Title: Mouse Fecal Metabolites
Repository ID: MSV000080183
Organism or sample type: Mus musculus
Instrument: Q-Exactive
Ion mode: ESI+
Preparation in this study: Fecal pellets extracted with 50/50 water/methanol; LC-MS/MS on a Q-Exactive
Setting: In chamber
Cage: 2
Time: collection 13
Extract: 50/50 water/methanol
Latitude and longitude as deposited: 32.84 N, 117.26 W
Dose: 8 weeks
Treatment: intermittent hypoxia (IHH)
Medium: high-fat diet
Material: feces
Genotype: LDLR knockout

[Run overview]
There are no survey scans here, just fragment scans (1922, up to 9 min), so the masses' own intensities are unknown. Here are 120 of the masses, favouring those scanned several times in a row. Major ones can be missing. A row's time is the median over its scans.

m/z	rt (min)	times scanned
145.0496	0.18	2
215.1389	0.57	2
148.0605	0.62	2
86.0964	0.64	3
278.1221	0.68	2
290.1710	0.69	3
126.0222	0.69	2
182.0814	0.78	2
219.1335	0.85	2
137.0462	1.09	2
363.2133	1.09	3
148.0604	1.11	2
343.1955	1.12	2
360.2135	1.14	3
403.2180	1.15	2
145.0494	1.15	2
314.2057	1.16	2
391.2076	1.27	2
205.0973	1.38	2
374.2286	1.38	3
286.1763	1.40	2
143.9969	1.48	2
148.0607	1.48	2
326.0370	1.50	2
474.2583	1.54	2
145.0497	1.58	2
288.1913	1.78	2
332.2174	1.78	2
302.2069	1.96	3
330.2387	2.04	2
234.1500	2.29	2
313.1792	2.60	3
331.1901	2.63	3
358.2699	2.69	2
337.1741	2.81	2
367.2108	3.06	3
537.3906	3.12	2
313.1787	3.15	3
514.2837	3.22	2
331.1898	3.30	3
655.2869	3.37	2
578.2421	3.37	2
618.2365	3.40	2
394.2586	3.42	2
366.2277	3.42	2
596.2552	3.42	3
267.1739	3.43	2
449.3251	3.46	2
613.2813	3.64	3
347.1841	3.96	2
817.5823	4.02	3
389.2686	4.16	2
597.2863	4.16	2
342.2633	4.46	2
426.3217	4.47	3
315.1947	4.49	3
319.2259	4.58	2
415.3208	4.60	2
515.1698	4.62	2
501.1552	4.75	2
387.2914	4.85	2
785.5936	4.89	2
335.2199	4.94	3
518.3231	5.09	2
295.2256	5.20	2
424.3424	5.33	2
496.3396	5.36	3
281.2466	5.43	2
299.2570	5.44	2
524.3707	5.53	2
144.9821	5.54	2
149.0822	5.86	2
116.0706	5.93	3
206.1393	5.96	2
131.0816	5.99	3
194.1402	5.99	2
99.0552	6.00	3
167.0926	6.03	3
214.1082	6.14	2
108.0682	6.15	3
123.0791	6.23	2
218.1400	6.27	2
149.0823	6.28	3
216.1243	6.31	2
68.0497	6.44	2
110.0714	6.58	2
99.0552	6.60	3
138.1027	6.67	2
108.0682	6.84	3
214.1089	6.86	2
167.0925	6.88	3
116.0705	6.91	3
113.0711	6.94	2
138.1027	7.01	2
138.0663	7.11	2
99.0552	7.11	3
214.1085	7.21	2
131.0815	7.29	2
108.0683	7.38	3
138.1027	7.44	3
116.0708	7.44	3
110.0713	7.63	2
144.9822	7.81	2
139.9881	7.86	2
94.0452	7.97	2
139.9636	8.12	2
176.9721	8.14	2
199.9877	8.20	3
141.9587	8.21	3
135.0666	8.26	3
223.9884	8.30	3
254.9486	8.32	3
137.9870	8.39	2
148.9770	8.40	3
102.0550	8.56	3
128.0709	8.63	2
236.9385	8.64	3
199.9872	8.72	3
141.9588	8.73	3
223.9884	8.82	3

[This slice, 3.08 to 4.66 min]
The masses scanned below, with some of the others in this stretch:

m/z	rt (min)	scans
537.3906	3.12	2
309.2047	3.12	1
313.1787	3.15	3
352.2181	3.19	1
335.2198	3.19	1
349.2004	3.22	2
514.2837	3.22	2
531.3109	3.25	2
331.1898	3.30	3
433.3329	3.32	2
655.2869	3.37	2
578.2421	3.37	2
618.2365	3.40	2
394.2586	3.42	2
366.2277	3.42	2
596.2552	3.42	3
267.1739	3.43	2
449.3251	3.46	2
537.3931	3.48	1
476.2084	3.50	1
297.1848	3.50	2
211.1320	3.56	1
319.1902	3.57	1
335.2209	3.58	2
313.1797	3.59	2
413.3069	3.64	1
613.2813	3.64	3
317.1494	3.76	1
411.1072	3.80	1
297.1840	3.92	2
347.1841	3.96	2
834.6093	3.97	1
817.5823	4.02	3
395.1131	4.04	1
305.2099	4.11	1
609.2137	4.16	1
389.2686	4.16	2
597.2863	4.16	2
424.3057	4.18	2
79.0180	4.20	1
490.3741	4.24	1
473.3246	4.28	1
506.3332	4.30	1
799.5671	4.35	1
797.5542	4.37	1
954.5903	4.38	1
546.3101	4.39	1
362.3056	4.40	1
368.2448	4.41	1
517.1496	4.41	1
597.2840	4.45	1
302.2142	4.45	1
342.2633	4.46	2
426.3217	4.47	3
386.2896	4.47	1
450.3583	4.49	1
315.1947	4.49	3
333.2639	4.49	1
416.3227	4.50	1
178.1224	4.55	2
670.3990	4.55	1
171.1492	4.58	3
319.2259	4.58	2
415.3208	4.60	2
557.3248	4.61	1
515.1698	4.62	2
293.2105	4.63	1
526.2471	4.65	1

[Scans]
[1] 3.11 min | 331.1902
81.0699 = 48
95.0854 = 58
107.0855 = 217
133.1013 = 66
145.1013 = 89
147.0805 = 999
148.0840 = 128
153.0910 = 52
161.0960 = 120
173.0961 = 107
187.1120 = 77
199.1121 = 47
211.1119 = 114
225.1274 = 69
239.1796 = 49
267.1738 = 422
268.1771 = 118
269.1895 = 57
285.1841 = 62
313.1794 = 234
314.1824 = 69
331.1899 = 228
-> Ion formula C20H27O4+; adduct and structure open. Estimated probability 1.00.
Assigned peaks:
- m/z 331.1899 C20H27O4+ (precursor)
- m/z 313.1794 C20H25O3+ (loss of H2O)
- m/z 285.1841 C19H25O2+ (loss of CH2O2)
- m/z 269.1895 C19H25O+ (loss of CH2O3)
- m/z 267.1738 C19H23O+ (loss of CH2O2 + H2O)
- m/z 239.1796 C18H23+ (loss of C2H4O4)
- m/z 225.1274 C16H17O+
- m/z 211.1119 C15H15O+
- m/z 199.1121 C14H15O+
- m/z 187.1120 C13H15O+
- m/z 173.0961 C12H13O+
- m/z 161.0960 C11H13O+
- m/z 153.0910 C9H13O2+
- m/z 147.0805 C10H11O+
- m/z 145.1013 C11H13+
- m/z 133.1013 C10H13+
- m/z 107.0855 C8H11+
- m/z 95.0854 C7H11+
- m/z 81.0699 C6H9+

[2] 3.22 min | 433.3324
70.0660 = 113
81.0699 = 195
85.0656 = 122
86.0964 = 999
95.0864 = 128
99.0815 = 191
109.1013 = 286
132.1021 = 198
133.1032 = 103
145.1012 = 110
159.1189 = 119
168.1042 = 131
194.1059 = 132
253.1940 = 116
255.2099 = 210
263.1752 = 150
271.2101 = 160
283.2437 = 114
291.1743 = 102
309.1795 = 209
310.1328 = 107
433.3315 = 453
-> By mass alone: 145.1012 C11H13+, 109.1013 C8H13+, 99.0815 C6H11O+, 95.0864 C7H11+, 86.0964 C5H12N+, 85.0656 C5H9O+, 81.0699 C6H9+, 70.0660 C4H8N+. Formula: undetermined. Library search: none.

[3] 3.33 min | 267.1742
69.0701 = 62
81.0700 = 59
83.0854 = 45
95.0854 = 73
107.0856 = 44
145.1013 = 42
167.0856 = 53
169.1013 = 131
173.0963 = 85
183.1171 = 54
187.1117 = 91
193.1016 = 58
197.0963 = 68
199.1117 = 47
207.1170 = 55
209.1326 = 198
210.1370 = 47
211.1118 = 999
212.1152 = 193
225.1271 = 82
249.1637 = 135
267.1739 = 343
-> Ion formula C19H23O+; adduct and structure open. Estimated probability 0.99.
Assigned peaks:
- m/z 267.1739 C19H23O+ (precursor)
- m/z 249.1637 C19H21+ (loss of H2O)
- m/z 225.1271 C16H17O+ (loss of C3H6)
- m/z 211.1118 C15H15O+ (loss of C4H8)
- m/z 209.1326 C16H17+ (loss of C3H6O)
- m/z 207.1170 C16H15+ (loss of C3H8O)
- m/z 199.1117 C14H15O+ (loss of C5H8)
- m/z 197.0963 C14H13O+ (loss of C5H10)
- m/z 193.1016 C15H13+ (loss of C4H10O)
- m/z 187.1117 C13H15O+ (loss of C6H8)
- m/z 183.1171 C14H15+ (loss of C5H8O)
- m/z 173.0963 C12H13O+ (loss of C7H10)
- m/z 169.1013 C13H13+ (loss of C6H10O)
- m/z 167.0856 C13H11+
- m/z 145.1013 C11H13+
- m/z 107.0856 C8H11+
- m/z 95.0854 C7H11+
- m/z 83.0854 C6H11+
- m/z 81.0700 C6H9+
- m/z 69.0701 C5H9+

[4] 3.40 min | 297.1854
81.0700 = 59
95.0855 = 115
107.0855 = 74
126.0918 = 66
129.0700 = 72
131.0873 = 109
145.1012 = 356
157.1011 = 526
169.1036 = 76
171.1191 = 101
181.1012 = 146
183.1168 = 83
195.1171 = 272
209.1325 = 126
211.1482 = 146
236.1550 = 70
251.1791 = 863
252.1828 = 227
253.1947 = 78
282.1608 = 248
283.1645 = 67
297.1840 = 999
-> Ion formula C20H25O2+; adduct and structure open. Estimated probability 1.00.
Assigned peaks:
- m/z 297.1840 C20H25O2+ (precursor)
- m/z 282.1608 C19H22O2+•
- m/z 253.1947 C19H25+ (loss of CO2)
- m/z 251.1791 C19H23+ (loss of CH2O2)
- m/z 211.1482 C16H19+ (loss of C4H6O2)
- m/z 209.1325 C16H17+ (loss of C4H8O2)
- m/z 195.1171 C15H15+
- m/z 183.1168 C14H15+
- m/z 181.1012 C14H13+
- m/z 157.1011 C12H13+
- m/z 145.1012 C11H13+
- m/z 129.0700 C10H9+
- m/z 107.0855 C8H11+
- m/z 95.0855 C7H11+
- m/z 81.0700 C6H9+
Candidates, with the chance of each:
- CC(C)(O)c1ccc2c(c1)C(O)CC1C(C)(C(=O)O)CCCC21C as [M+H-2H2O]+: 0.19
- C=C(C)c1ccc2c(c1)C=CC1C(C)(C(=O)O)CCCC21C as [M+H]+: 0.05
- other: 0.76

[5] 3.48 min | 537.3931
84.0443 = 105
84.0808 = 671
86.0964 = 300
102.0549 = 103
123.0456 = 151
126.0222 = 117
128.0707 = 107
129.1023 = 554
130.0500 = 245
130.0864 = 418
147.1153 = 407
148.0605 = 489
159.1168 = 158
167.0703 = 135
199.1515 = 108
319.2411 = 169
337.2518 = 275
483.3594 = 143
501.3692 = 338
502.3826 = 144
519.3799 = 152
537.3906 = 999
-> Best ion formula, uncertain: C30H53N2O6+. Estimated probability 0.55.
Assigned peaks:
- m/z 537.3906 C30H53N2O6+ (precursor)
- m/z 519.3799 C30H51N2O5+ (loss of H2O)
- m/z 501.3692 C30H49N2O4+ (loss of 2 H2O)
- m/z 483.3594 C30H47N2O3+ (loss of 3 H2O)
- m/z 167.0703 C9H11O3+
- m/z 159.1168 C12H15+
- m/z 148.0605 C5H10NO4+
- m/z 130.0864 C6H12NO2+
- m/z 130.0500 C5H8NO3+
- m/z 129.1023 C6H13N2O+
- m/z 128.0707 C6H10NO2+
- m/z 102.0549 C4H8NO2+
- m/z 86.0964 C5H12N+
- m/z 84.0808 C5H10N+
- m/z 84.0443 C4H6NO+
Candidates for C30H52N2O6 [M+H]+, with the chance of each:
- Lys-CA, CC(CCC(=O)NC(CCCCN)C(=O)O)C1CCC2C3C(O)CC4CC(O)CCC4(C)C3CC(O)C12C: 0.07
- Lys-bMCA, CC(CCC(=O)NC(CCCCN)C(=O)O)C1CCC2C3C(O)C(O)C4CC(O)CCC4(C)C3CCC12C (in silico): 0.07
- other: 0.86

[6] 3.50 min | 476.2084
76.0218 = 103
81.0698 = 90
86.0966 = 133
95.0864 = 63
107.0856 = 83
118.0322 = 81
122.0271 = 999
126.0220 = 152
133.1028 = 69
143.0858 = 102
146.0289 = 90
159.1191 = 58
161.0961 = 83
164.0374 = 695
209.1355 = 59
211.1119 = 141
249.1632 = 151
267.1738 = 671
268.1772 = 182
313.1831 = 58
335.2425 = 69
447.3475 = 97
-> Ion formula C25H34NO6S+; adduct and structure open. Estimated probability 0.92.
Assigned peaks:
- m/z 313.1831 C17H29O3S+
- m/z 267.1738 C19H23O+
- m/z 249.1632 C19H21+
- m/z 211.1119 C15H15O+
- m/z 209.1355 C13H21S+
- m/z 164.0374 C5H10NO3S+
- m/z 161.0961 C11H13O+
- m/z 159.1191 C9H19S+
- m/z 143.0858 C11H11+
- m/z 126.0220 C2H8NO3S+
- m/z 122.0271 C3H8NO2S+
- m/z 118.0322 C4H8NOS+
- m/z 107.0856 C8H11+
- m/z 95.0864 C7H11+
- m/z 86.0966 C5H12N+
- m/z 81.0698 C6H9+
- m/z 76.0218 C2H6NS+

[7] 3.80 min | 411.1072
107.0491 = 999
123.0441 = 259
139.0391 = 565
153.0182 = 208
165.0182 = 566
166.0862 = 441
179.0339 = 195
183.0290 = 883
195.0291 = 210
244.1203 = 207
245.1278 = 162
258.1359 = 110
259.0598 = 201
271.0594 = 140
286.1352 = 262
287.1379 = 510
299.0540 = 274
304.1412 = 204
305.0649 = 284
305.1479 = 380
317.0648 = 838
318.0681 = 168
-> Likely formula C22H18O8 ([M+H]+, ion C22H19O8+). Estimated probability 0.94.
Assigned peaks:
- m/z 317.0648 C16H13O7+ (loss of C6H6O)
- m/z 305.0649 C15H13O7+
- m/z 299.0540 C16H11O6+
- m/z 271.0594 C15H11O5+
- m/z 259.0598 C14H11O5+
- m/z 195.0291 C9H7O5+
- m/z 183.0290 C8H7O5+
- m/z 179.0339 C9H7O4+
- m/z 165.0182 C8H5O4+
- m/z 153.0182 C7H5O4+
- m/z 139.0391 C7H7O3+
- m/z 123.0441 C7H7O2+
- m/z 107.0491 C7H7O+

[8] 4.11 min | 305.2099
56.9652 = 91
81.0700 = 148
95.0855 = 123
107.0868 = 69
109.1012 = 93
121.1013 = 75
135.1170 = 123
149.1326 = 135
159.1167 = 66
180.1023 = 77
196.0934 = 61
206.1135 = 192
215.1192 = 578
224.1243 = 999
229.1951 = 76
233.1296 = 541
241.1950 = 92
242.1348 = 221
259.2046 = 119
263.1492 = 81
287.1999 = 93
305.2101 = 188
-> Ion formula C19H29O3+; adduct and structure open. A better scan would help confirm this. Some main peaks are unassigned, so the spectrum may be mixed.

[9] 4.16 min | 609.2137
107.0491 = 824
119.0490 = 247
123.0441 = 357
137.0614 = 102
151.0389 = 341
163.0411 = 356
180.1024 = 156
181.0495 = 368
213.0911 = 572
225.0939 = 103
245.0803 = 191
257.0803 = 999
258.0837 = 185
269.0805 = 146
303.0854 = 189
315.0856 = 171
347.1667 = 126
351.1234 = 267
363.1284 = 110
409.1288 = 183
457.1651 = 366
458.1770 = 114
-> Likely formula C36H32O9 ([M+H]+, ion C36H33O9+). Estimated probability 0.92.
Assigned peaks:
- m/z 457.1651 C28H25O6+
- m/z 409.1288 C23H21O7+
- m/z 351.1234 C21H19O5+
- m/z 347.1667 C23H23O3+
- m/z 315.0856 C17H15O6+
- m/z 303.0854 C16H15O6+
- m/z 269.0805 C16H13O4+
- m/z 257.0803 C15H13O4+
- m/z 245.0803 C14H13O4+
- m/z 213.0911 C14H13O2+
- m/z 181.0495 C9H9O4+
- m/z 151.0389 C8H7O3+
- m/z 123.0441 C7H7O2+
- m/z 119.0490 C8H7O+
- m/z 107.0491 C7H7O+

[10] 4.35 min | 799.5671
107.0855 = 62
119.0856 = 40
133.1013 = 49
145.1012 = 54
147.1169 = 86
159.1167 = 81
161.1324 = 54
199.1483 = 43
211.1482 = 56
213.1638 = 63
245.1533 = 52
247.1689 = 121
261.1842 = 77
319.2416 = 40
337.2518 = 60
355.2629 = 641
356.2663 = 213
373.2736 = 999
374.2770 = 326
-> Best ion formula, uncertain: C48H79O9+. This ion alone may not settle the call. Estimated probability 0.70.
Assigned peaks:
- m/z 373.2736 C24H37O3+
- m/z 355.2629 C24H35O2+
- m/z 337.2518 C24H33O+
- m/z 319.2416 C24H31+
- m/z 261.1842 C17H25O2+
- m/z 247.1689 C16H23O2+
- m/z 245.1533 C16H21O2+
- m/z 213.1638 C16H21+
- m/z 211.1482 C16H19+
- m/z 199.1483 C15H19+
- m/z 161.1324 C12H17+
- m/z 159.1167 C12H15+
- m/z 147.1169 C11H15+
- m/z 145.1012 C11H13+
- m/z 133.1013 C10H13+
- m/z 119.0856 C9H11+
- m/z 107.0855 C8H11+

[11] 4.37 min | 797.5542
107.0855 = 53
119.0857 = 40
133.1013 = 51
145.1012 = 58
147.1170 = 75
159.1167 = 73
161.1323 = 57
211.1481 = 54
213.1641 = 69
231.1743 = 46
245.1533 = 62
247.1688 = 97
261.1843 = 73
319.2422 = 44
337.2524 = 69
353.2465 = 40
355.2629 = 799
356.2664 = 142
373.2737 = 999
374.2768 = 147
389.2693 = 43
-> By mass alone: 161.1323 C12H17+, 159.1167 C12H15+, 147.1170 C11H15+, 145.1012 C11H13+, 133.1013 C10H13+, 107.0855 C8H11+. Formula: undetermined. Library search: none.

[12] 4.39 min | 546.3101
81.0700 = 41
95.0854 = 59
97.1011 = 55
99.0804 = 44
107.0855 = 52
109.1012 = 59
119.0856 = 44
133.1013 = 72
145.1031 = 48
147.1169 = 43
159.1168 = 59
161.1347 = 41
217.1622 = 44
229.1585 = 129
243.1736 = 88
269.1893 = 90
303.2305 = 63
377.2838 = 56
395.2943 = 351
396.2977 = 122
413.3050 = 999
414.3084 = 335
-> Best ion formula, uncertain: C27H48NO8S+.

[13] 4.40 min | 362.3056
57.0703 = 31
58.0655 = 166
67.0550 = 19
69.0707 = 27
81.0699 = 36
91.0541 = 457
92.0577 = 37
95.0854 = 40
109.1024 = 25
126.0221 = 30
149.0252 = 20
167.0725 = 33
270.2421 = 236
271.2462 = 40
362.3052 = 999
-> Likely C[N+](C)(CCCCCCCCCCCCCC(=O)O)Cc1ccccc1 or a close isomer (C23H40NO2, [M]+). Estimated probability 0.74. Class: Benzene and substituted derivatives.
Assigned peaks:
- m/z 362.3052 C23H40NO2+ (precursor)
- m/z 270.2421 C16H32NO2+ (loss of C7H8)
- m/z 109.1024 C8H13+
- m/z 95.0854 C7H11+
- m/z 91.0541 C7H7+
- m/z 81.0699 C6H9+
- m/z 69.0707 C5H9+
- m/z 67.0550 C5H7+
- m/z 58.0655 C3H8N+
- m/z 57.0703 C4H9+

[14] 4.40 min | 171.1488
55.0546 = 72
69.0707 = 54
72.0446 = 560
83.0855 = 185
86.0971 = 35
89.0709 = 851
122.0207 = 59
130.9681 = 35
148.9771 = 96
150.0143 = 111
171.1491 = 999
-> [M+H]+ of C9H18N2O; best candidate, uncertain: 3-Cyclohexyl-1,1-dimethylurea, CN(C)C(=O)NC1CCCCC1. Estimated probability 0.62.
Assigned peaks:
- m/z 171.1491 C9H19N2O+ (precursor)
- m/z 89.0709 C3H9N2O+ (loss of C6H10)
- m/z 86.0971 C5H12N+ (loss of C4H7NO)
- m/z 83.0855 C6H11+ (loss of C3H8N2O)
- m/z 72.0446 C3H6NO+ (loss of C6H13N)
- m/z 69.0707 C5H9+
- m/z 55.0546 C4H7+
Candidates for C9H18N2O [M+H]+, with the chance of each:
- 3-Cyclohexyl-1,1-dimethylurea, CN(C)C(=O)NC1CCCCC1: 0.62
- other: 0.38

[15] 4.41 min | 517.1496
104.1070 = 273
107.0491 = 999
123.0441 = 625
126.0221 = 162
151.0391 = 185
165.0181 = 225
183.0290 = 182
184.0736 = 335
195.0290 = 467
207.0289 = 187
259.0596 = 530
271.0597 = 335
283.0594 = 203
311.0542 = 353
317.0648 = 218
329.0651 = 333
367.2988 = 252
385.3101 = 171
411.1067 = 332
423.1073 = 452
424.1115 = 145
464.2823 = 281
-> By mass alone: 104.1070 C5H14NO+. Formula: undetermined. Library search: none.

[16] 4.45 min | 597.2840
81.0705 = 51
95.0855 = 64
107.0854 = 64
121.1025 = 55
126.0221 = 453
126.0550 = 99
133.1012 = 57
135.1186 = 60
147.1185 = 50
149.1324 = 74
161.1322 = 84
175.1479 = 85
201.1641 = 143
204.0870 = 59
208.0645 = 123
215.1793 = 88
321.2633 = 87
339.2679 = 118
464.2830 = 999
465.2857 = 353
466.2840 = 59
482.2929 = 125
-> Likely Taurochenodeoxycholic acid 3-sulfate, CC(CCC(=O)NCCS(=O)(=O)O)C1CCC2C3C(O)CC4CC(OS(=O)(=O)O)CCC4(C)C3CCC12C or a close isomer (C26H45NO9S2, [M+NH4]+). Estimated probability 0.90. Class: Steroids and steroid derivatives.
Assigned peaks:
- m/z 466.2840 C22H44NO7S+
- m/z 339.2679 C24H35O+
- m/z 215.1793 C16H23+
- m/z 208.0645 C7H14NO4S+
- m/z 201.1641 C15H21+
- m/z 175.1479 C13H19+
- m/z 161.1322 C12H17+
- m/z 149.1324 C11H17+
- m/z 133.1012 C10H13+
- m/z 126.0550 C6H8NO2+
- m/z 126.0221 C2H8NO3S+
- m/z 107.0854 C8H11+
- m/z 95.0855 C7H11+
- m/z 81.0705 C6H9+
Candidates for C26H45NO9S2 [M+NH4]+, with the chance of each:
- Taurochenodeoxycholic acid 3-sulfate, CC(CCC(=O)NCCS(=O)(=O)O)C1CCC2C3C(O)CC4CC(OS(=O)(=O)O)CCC4(C)C3CCC12C: 0.38
- Taurochenodeoxycholic acid 7-sulfate, CC(CCC(=O)NCCS(=O)(=O)O)C1CCC2C3C(OS(=O)(=O)O)CC4CC(O)CCC4(C)C3CCC12C: 0.12
- taurodeoxycholic acid 3-sulfate, CC(CCC(=O)NCCS(=O)(=O)O)C1CCC2C3CCC4CC(OS(=O)(=O)O)CCC4(C)C3CC(O)C12C: 0.09
- other: 0.41

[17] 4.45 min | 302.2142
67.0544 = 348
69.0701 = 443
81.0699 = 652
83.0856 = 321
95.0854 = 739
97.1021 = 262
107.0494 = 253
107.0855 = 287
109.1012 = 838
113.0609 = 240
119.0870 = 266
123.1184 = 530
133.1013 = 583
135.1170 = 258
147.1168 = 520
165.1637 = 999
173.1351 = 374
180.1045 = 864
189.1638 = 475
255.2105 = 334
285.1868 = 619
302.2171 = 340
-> Losses from the precursor: NH3 to 285.1868. Ranked ion formulas (unconfirmed): C16H32NO2S+, score 0.53. The first would be C16H31NO2S as [M+H]+. If C16H32NO2S+: assigned product ions: 285.1868 C16H29O2S+, 189.1638 C14H21+, 180.1045 C7H18NO2S+, 173.1351 C10H21S+, 165.1637 C12H21+, 147.1168 C11H15+, 135.1170 C10H15+, 133.1013 C10H13+, 113.0609 C6H9O2+, 109.1012 C8H13+, 107.0855 C8H11+, 107.0494 C7H7O+, 97.1021 C7H13+, 95.0854 C7H11+, 83.0856 C6H11+, 81.0699 C6H9+, 69.0701 C5H9+, 67.0544 C5H7+. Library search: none.

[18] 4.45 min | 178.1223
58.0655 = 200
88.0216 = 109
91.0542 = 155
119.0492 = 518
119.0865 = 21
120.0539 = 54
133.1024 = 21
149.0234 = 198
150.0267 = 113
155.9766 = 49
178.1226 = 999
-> Likely formula C11H16NO ([M]+, ion C11H16NO+). Estimated probability 0.88.
Assigned peaks:
- m/z 178.1226 C11H16NO+ (precursor)
- m/z 133.1024 C10H13+ (loss of CH3NO)
- m/z 119.0865 C9H11+ (loss of C2H5NO)
- m/z 119.0492 C8H7O+ (loss of C3H9N)
- m/z 91.0542 C7H7+ (loss of C4H9NO)
- m/z 58.0655 C3H8N+

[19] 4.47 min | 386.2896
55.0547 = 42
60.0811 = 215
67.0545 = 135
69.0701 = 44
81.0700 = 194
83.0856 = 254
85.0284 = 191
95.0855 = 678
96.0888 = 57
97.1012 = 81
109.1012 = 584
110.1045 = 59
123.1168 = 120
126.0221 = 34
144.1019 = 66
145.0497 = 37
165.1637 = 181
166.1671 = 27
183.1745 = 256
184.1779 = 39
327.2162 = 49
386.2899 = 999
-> Likely formula C21H39NO5 ([M+H]+, ion C21H40NO5+). Estimated probability 0.84.
Assigned peaks:
- m/z 386.2899 C21H40NO5+ (precursor)
- m/z 327.2162 C18H31O5+ (loss of C3H9N)
- m/z 183.1745 C12H23O+
- m/z 165.1637 C12H21+
- m/z 145.0497 C6H9O4+
- m/z 144.1019 C7H14NO2+
- m/z 123.1168 C9H15+
- m/z 109.1012 C8H13+
- m/z 97.1012 C7H13+
- m/z 95.0855 C7H11+
- m/z 85.0284 C4H5O2+
- m/z 83.0856 C6H11+
- m/z 81.0700 C6H9+
- m/z 69.0701 C5H9+
- m/z 67.0545 C5H7+
- m/z 60.0811 C3H10N+
- m/z 55.0547 C4H7+

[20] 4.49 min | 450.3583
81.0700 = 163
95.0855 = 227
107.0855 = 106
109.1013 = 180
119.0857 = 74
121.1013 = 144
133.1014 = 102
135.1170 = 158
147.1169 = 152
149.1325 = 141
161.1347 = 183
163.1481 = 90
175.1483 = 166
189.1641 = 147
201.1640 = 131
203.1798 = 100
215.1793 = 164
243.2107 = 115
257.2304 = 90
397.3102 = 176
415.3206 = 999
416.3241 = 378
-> Likely formula C27H44O4 ([M+NH4]+, ion C27H48NO4+). Estimated probability 0.81.
Assigned peaks:
- m/z 415.3206 C27H43O3+ (loss of H2O + NH3)
- m/z 397.3102 C27H41O2+ (loss of 2 H2O + NH3)
- m/z 243.2107 C18H27+
- m/z 215.1793 C16H23+
- m/z 203.1798 C15H23+
- m/z 201.1640 C15H21+
- m/z 189.1641 C14H21+
- m/z 175.1483 C13H19+
- m/z 163.1481 C12H19+
- m/z 149.1325 C11H17+
- m/z 147.1169 C11H15+
- m/z 135.1170 C10H15+
- m/z 133.1014 C10H13+
- m/z 121.1013 C9H13+
- m/z 119.0857 C9H11+
- m/z 109.1013 C8H13+
- m/z 107.0855 C8H11+
- m/z 95.0855 C7H11+
- m/z 81.0700 C6H9+

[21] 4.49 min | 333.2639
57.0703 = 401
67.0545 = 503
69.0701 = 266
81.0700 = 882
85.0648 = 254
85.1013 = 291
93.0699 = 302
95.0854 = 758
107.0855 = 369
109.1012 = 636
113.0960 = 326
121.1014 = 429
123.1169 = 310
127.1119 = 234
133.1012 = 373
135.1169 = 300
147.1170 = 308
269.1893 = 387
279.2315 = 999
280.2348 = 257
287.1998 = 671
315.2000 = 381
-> Likely formula C18H36O5 ([M+H]+, ion C18H37O5+). A better scan would help confirm this. Estimated probability 0.72.
Assigned peaks:
- m/z 279.2315 C18H31O2+ (loss of 3 H2O)
- m/z 147.1170 C11H15+
- m/z 135.1169 C10H15+
- m/z 133.1012 C10H13+
- m/z 127.1119 C8H15O+
- m/z 123.1169 C9H15+
- m/z 121.1014 C9H13+
- m/z 113.0960 C7H13O+
- m/z 109.1012 C8H13+
- m/z 107.0855 C8H11+
- m/z 95.0854 C7H11+
- m/z 93.0699 C7H9+
- m/z 85.1013 C6H13+
- m/z 85.0648 C5H9O+
- m/z 81.0700 C6H9+
- m/z 69.0701 C5H9+
- m/z 67.0545 C5H7+
- m/z 57.0703 C4H9+

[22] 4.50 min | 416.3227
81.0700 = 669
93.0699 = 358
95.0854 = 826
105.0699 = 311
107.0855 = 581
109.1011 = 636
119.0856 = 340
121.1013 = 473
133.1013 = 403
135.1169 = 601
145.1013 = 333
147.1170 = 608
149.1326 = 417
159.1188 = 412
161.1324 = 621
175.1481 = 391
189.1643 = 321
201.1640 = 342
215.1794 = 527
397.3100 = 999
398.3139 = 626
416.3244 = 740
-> Likely formula C27H46O5 ([M+H-2H2O]+, ion C27H43O3+). Estimated probability 0.81. Class: Steroids and steroid derivatives. What was isolated is the M+1 isotope of that ion.

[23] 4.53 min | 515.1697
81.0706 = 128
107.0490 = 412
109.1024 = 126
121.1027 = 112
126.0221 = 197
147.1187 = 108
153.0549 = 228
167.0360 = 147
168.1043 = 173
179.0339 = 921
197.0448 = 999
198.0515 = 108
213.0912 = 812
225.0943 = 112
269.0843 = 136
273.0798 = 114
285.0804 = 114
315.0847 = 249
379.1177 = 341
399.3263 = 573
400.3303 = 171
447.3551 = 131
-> Likely formula C30H26O8 ([M+H]+, ion C30H27O8+). A better scan would help confirm this. Estimated probability 0.84.
Assigned peaks:
- m/z 379.1177 C22H19O6+
- m/z 315.0847 C17H15O6+
- m/z 213.0912 C14H13O2+
- m/z 198.0515 C9H10O5+•
- m/z 197.0448 C9H9O5+
- m/z 179.0339 C9H7O4+
- m/z 153.0549 C8H9O3+
- m/z 109.1024 C8H13+
- m/z 107.0490 C7H7O+
- m/z 81.0706 C6H9+

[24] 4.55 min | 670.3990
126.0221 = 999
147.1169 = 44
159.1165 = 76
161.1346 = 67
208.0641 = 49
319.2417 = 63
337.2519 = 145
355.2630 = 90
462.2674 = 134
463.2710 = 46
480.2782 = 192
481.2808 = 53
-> Best ion formula, uncertain: C35H60NO9S+. Estimated probability 0.72.
Assigned peaks:
- m/z 480.2782 C26H42NO5S+
- m/z 355.2630 C24H35O2+
- m/z 337.2519 C24H33O+
- m/z 319.2417 C24H31+
- m/z 208.0641 C7H14NO4S+
- m/z 161.1346 C9H21S+
- m/z 159.1165 C12H15+
- m/z 147.1169 C11H15+
- m/z 126.0221 C2H8NO3S+

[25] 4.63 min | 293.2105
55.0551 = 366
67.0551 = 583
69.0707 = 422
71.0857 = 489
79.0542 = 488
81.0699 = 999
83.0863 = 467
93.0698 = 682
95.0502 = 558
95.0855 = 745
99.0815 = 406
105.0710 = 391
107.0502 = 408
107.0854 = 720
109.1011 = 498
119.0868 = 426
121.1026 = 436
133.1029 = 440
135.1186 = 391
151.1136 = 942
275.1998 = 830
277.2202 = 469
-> FA 18:3;O2, C18H30O4, [M+H-H2O]+ (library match).
Assigned peaks:
- m/z 275.1998 C18H27O2+ (loss of H2O)
- m/z 109.1011 C8H13+
- m/z 107.0854 C8H11+
- m/z 107.0502 C7H7O+
- m/z 105.0710 C8H9+
- m/z 95.0855 C7H11+
- m/z 95.0502 C6H7O+
- m/z 93.0698 C7H9+
- m/z 83.0863 C6H11+
- m/z 81.0699 C6H9+
- m/z 79.0542 C6H7+
- m/z 71.0857 C5H11+
- m/z 69.0707 C5H9+
- m/z 67.0551 C5H7+
- m/z 55.0551 C4H7+

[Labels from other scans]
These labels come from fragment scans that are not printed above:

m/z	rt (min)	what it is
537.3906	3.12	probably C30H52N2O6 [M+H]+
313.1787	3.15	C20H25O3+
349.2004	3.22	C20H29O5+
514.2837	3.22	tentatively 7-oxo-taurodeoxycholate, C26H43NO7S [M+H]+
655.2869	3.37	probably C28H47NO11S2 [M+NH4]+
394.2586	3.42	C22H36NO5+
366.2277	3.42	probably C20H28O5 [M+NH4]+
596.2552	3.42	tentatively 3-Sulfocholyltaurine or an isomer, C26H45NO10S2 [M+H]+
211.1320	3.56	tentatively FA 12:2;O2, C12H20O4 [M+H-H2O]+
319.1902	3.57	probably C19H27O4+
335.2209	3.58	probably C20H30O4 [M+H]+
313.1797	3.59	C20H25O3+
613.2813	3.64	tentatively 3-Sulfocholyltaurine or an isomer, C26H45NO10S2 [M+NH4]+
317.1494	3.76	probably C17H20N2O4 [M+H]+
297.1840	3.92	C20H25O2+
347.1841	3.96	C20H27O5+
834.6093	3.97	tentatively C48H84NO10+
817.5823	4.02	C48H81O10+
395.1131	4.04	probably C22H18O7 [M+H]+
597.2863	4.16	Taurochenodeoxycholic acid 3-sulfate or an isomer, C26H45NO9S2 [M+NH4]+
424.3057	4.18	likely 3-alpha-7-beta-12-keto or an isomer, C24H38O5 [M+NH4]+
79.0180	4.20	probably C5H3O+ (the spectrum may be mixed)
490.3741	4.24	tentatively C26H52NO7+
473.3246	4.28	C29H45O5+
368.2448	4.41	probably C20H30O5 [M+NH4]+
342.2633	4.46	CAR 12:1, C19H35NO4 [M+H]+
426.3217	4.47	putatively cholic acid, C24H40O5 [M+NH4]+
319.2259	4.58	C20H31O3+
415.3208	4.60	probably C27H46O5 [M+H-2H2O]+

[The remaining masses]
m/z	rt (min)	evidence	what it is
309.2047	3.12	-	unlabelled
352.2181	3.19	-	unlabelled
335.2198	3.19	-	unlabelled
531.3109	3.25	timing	probably [M+NH4]+ of the molecule that gives 514.2837 (tentatively 7-oxo-taurodeoxycholate)
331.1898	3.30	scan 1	C20H27O4+
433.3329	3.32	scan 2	unlabelled
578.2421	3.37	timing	probably [M+H-H2O]+ of the molecule that gives 596.2552 (tentatively 3-Sulfocholyltaurine or an isomer)
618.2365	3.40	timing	probably [M+Na]+ of the molecule that gives 596.2552 (tentatively 3-Sulfocholyltaurine or an isomer)
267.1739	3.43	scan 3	C19H23O+
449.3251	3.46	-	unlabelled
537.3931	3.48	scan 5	tentatively C30H53N2O6+
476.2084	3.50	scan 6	C25H34NO6S+
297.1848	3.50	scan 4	C20H25O2+
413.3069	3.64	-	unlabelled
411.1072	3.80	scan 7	probably C22H18O8 [M+H]+
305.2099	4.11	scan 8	probably C19H29O3+ (the spectrum may be mixed)
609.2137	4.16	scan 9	probably C36H32O9 [M+H]+
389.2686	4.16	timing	probably [M+H-H2O]+ of the molecule that gives 424.3057 (likely 3-alpha-7-beta-12-keto or an isomer)
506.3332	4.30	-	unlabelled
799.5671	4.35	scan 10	tentatively C48H79O9+
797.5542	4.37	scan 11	unlabelled
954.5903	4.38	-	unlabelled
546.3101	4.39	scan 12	tentatively C27H48NO8S+
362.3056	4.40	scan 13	likely C[N+](C)(CCCCCCCCCCCCCC(=O)O)Cc1ccccc1 or an isomer, C23H40NO2 [M]+
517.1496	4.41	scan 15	unlabelled
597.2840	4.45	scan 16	likely Taurochenodeoxycholic acid 3-sulfate or an isomer, C26H45NO9S2 [M+NH4]+
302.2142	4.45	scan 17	unlabelled
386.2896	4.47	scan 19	probably C21H39NO5 [M+H]+
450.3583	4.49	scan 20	probably C27H44O4 [M+NH4]+
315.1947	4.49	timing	probably [M+H-2H2O]+ of the molecule that gives 368.2448 (C20H30O5)
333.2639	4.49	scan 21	probably C18H36O5 [M+H]+
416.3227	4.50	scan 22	perhaps an isotope peak of C27H43O3+
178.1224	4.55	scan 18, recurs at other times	probably C11H16NO [M]+ (perhaps background, or a peak's tail)
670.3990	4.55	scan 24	tentatively C35H60NO9S+
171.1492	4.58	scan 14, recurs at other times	tentatively 3-Cyclohexyl-1,1-dimethylurea, C9H18N2O [M+H]+ (perhaps background, or a peak's tail)
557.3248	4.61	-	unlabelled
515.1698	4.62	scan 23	probably C30H26O8 [M+H]+
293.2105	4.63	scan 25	putatively FA 18:3;O2, C18H30O4 [M+H-H2O]+
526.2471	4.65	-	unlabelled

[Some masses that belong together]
- At 3.22 min, 2 masses probably come from one molecule, tentatively 7-oxo-taurodeoxycholate (C26H43NO7S): 514.2837 [M+H]+ and 531.3109 [M+NH4]+.
- At 3.42 min, 3 masses probably come from one molecule, tentatively 3-Sulfocholyltaurine or an isomer (C26H45NO10S2): 596.2552 [M+H]+, 618.2365 [M+Na]+ and 578.2421 [M+H-H2O]+.
- At 4.18 min, 2 masses probably come from one molecule, likely 3-alpha-7-beta-12-keto or an isomer (C24H38O5): 424.3057 [M+NH4]+ and 389.2686 [M+H-H2O]+.
- At 4.41 min, 2 masses probably come from one molecule, C20H30O5: 368.2448 [M+NH4]+ and 315.1947 [M+H-2H2O]+.